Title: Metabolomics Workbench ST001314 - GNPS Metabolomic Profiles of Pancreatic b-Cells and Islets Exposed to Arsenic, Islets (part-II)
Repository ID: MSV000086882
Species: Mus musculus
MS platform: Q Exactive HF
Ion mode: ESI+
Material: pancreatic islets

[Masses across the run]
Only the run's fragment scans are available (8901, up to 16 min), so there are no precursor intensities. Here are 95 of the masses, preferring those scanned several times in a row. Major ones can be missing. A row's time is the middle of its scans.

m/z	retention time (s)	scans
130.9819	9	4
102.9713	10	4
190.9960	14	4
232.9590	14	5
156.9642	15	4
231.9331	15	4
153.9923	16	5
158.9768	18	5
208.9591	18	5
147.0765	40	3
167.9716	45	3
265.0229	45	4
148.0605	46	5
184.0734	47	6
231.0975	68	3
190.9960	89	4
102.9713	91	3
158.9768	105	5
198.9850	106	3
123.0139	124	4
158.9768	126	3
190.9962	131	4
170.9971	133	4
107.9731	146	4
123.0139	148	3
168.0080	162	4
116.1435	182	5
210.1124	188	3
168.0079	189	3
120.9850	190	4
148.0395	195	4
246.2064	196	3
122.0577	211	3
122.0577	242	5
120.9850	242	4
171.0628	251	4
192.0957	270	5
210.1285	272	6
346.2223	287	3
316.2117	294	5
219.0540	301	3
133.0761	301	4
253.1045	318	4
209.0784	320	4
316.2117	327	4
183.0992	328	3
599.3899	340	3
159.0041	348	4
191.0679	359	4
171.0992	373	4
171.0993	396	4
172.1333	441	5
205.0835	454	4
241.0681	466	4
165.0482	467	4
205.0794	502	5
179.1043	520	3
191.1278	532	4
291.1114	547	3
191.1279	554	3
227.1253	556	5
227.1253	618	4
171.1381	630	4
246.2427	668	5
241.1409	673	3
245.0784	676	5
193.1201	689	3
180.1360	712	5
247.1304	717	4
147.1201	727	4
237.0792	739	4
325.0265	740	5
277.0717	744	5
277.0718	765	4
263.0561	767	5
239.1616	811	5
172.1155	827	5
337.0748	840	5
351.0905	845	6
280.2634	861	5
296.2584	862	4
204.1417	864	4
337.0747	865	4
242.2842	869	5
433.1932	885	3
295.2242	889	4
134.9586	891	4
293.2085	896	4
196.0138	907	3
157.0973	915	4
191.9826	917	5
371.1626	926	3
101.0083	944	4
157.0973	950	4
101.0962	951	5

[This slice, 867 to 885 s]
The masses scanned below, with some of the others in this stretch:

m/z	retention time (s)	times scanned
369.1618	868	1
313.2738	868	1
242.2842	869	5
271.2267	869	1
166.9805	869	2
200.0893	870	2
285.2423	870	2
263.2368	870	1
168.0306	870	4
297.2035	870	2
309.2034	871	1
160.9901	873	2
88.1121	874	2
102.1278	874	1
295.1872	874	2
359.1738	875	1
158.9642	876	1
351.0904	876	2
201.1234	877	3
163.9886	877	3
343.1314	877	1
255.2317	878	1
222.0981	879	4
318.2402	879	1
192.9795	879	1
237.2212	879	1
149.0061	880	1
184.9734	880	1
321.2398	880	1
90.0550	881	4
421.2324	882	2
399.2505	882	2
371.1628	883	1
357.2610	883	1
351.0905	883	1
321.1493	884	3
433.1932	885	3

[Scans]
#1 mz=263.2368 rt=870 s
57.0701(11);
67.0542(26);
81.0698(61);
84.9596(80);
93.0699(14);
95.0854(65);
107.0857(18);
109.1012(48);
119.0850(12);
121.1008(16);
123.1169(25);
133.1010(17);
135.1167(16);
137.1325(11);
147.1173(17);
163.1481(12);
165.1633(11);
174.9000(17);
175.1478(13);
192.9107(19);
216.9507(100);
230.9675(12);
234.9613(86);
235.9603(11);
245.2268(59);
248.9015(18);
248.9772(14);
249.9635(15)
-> Ion formula C18H31O+; adduct and structure open. (p = 1.00).
Peak formulas, by exact mass: m/z 245.2268 C18H29+ loss of H2O | m/z 175.1478 C13H19+ loss of C5H12O | m/z 165.1633 C12H21+ loss of C6H10O | m/z 163.1481 C12H19+ | m/z 147.1173 C11H15+ | m/z 137.1325 C10H17+ | m/z 135.1167 C10H15+ | m/z 133.1010 C10H13+ | m/z 123.1169 C9H15+ | m/z 121.1008 C9H13+ | m/z 119.0850 C9H11+ | m/z 109.1012 C8H13+ | m/z 107.0857 C8H11+ | m/z 95.0854 C7H11+ | m/z 93.0699 C7H9+ | m/z 81.0698 C6H9+ | m/z 67.0542 C5H7+ | m/z 57.0701 C4H9+

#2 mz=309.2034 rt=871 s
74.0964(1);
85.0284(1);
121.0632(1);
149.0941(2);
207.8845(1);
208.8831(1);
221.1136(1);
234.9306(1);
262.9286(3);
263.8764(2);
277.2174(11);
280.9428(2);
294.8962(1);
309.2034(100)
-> No confident match or formula.

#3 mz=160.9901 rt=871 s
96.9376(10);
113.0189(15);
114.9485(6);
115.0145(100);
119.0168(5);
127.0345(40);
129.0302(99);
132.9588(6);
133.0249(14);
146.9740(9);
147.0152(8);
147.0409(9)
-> Likely magnesium adduct ion: MgC7H5OS+. (p = 0.63)

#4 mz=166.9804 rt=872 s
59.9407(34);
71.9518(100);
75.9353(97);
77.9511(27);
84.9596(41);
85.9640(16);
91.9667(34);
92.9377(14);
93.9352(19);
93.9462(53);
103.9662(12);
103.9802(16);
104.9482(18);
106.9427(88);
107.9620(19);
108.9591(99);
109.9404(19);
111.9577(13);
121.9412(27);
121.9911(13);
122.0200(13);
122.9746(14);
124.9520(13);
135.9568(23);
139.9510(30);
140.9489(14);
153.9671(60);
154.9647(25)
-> Likely inorganic or metal-containing ion. (p = 0.80)

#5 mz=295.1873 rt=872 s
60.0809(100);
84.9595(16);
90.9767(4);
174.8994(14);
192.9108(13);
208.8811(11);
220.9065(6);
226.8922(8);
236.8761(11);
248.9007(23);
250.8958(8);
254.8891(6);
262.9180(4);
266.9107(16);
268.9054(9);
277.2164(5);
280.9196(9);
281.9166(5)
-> Tentative composition C12H27N2O6+. The call may need more than this one scan.

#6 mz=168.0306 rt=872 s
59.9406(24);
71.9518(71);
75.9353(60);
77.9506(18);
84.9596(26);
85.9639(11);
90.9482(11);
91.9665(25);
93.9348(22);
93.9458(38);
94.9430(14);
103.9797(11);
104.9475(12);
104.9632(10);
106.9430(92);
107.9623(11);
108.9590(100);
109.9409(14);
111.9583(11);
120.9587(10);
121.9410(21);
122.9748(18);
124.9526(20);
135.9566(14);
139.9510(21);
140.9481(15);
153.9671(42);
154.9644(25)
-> Likely inorganic or metal-containing ion. (p = 0.80)

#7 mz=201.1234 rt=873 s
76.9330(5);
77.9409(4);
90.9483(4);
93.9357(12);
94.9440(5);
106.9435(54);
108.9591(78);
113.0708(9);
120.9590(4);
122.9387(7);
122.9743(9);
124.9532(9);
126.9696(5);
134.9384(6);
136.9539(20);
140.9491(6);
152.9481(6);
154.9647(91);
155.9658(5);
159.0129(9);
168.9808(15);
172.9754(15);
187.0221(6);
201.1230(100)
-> Likely inorganic or metal-containing ion. (p = 0.80)

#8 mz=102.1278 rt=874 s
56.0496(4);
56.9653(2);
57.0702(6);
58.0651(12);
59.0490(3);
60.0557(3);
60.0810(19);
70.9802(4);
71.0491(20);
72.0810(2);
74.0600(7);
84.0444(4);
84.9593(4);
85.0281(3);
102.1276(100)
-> Ion formula C6H16N+; adduct and structure open.

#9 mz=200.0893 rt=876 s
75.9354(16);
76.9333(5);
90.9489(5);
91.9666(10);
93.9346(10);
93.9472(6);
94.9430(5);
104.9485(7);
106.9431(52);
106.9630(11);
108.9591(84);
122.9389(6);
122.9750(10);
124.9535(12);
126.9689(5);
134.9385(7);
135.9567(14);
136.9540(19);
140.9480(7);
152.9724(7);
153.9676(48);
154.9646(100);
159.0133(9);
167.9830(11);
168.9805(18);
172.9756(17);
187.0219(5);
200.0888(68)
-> Likely inorganic or metal-containing ion. (p = 0.80)

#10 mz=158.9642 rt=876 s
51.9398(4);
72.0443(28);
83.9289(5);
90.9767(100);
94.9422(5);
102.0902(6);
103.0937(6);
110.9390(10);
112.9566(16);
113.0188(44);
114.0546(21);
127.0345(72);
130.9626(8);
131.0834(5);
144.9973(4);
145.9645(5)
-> No annotation.

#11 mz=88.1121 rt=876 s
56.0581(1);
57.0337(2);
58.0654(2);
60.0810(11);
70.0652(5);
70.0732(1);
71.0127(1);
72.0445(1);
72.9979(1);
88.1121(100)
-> Likely formula C5H13N ([M+H]+, ion C5H14N+). (p = 0.89). Likely class: Organonitrogen compounds.
Peak formulas, by exact mass: m/z 88.1121 precursor | m/z 60.0810 C3H10N+ loss of C2H4 | m/z 58.0654 C3H8N+ loss of C2H6
Candidates for C5H13N [M+H]+, with the chance of each: N-ethylpropan-1-amine, CCCNCC, p=19% | N,N-Diethylmethylamine, CCN(C)CC, p=10% | N-ethylpropan-2-amine, CCNC(C)C, p=4% | Isoamylamine, CC(C)CCN, p=4% | Pentylamine, CCCCCN, p=4% | something else, p=59%

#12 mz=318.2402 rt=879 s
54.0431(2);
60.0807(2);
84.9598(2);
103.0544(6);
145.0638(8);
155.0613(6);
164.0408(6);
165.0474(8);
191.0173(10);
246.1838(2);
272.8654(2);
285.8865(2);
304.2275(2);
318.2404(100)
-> Ion formula C18H33NNaO2+; adduct and structure open. This ion alone may not settle the call.

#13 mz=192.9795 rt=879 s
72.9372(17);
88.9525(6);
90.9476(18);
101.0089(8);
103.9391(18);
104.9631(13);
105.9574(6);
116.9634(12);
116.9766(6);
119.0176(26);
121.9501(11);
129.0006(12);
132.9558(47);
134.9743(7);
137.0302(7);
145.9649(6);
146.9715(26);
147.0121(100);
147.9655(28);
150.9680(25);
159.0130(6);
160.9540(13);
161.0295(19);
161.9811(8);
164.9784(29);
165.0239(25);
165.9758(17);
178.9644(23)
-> Likely inorganic or metal-containing ion. (p = 0.80)

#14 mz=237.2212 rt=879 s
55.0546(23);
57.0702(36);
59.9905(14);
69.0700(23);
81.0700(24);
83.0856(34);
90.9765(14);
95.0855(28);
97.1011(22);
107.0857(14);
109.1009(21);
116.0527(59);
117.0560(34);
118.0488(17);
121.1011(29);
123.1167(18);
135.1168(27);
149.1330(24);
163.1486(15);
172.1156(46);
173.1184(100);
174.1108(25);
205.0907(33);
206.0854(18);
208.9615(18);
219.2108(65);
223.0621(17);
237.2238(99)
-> Precursor loses H2O to 219.2108.

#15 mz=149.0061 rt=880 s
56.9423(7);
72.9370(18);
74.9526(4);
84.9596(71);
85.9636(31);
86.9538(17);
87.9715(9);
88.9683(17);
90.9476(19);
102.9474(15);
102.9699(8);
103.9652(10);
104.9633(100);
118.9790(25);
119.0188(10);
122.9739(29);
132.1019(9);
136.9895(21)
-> Likely inorganic or metal-containing ion. (p = 0.80)

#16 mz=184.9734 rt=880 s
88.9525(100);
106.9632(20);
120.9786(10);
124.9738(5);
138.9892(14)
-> Likely inorganic or metal-containing ion. (p = 0.80)

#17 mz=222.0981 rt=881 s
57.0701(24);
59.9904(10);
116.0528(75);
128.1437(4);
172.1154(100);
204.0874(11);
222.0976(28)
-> Tentatively hydroxy N,N-dibutylcarbamodithioate, CCCCN(CCCC)C(=S)SO (C9H19NOS2, [M+H]+). (p = 0.60). Likely class: Organonitrogen compounds.
Peak formulas, by exact mass: m/z 222.0976 precursor | m/z 204.0874 C9H18NS2+ loss of H2O | m/z 172.1154 C9H18NS+ loss of H2OS | m/z 128.1437 C8H18N+ loss of CH2OS2 | m/z 116.0528 C5H10NS+ | m/z 59.9904 CH2NS+ | m/z 57.0701 C4H9+
Candidates for C9H19NOS2 [M+H]+, with the chance of each: hydroxy N,N-dibutylcarbamodithioate, CCCCN(CCCC)C(=S)SO, p=60% | something else, p=40%

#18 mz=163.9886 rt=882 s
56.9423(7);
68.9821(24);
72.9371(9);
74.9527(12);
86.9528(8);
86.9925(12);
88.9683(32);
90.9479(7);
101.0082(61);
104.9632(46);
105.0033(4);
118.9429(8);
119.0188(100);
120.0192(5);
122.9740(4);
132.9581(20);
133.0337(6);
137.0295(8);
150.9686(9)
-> Likely inorganic or metal-containing ion. (p = 0.80)

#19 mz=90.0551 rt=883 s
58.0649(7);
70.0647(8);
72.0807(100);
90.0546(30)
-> Tentative composition C3H8NO2+.

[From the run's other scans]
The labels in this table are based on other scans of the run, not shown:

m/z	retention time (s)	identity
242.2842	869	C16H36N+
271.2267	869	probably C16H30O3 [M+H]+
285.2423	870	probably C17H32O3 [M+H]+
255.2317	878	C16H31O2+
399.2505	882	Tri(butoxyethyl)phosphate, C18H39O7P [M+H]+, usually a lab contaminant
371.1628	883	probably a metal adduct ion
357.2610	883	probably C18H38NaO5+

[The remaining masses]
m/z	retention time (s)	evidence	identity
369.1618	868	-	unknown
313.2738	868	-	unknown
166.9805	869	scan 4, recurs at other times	probably an inorganic or metal-containing ion (perhaps background, or a peak's tail)
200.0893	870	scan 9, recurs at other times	probably an inorganic or metal-containing ion (perhaps background, or a peak's tail)
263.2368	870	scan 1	C18H31O+
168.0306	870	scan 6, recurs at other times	probably an inorganic or metal-containing ion (perhaps background, or a peak's tail)
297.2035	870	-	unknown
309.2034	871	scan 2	unknown
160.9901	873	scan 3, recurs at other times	probably a magnesium adduct ion (perhaps background, or a peak's tail)
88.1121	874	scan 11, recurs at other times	probably C5H13N [M+H]+ (perhaps background, or a peak's tail)
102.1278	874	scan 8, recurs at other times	probably C6H16N+ (perhaps background, or a peak's tail)
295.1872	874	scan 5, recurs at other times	tentatively C12H27N2O6+ (perhaps background, or a peak's tail)
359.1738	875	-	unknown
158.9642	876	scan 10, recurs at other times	unknown (perhaps background, or a peak's tail)
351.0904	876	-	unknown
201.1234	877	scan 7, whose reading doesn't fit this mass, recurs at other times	unknown (perhaps background, or a peak's tail)
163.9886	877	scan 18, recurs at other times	probably an inorganic or metal-containing ion (perhaps background, or a peak's tail)
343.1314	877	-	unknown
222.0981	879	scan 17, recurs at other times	tentatively hydroxy N,N-dibutylcarbamodithioate, C9H19NOS2 [M+H]+, usually a lab contaminant (perhaps background, or a peak's tail)
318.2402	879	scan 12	probably C18H33NNaO2+
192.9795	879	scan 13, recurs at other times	probably an inorganic or metal-containing ion (perhaps background, or a peak's tail)
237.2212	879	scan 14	unknown
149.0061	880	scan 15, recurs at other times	probably an inorganic or metal-containing ion (perhaps background, or a peak's tail)
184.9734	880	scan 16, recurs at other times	probably an inorganic or metal-containing ion (perhaps background, or a peak's tail)
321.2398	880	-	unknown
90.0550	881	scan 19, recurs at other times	tentatively C3H8NO2+ (perhaps background, or a peak's tail)
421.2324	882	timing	probably [M+Na]+ of the molecule that gives 399.2505 (Tri(butoxyethyl)phosphate), usually a lab contaminant
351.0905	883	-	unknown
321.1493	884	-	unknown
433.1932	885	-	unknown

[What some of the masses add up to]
- At 882 s, 2 masses probably come from one molecule, Tri(butoxyethyl)phosphate (C18H39O7P), usually a lab contaminant: 399.2505 [M+H]+ and 421.2324 [M+Na]+.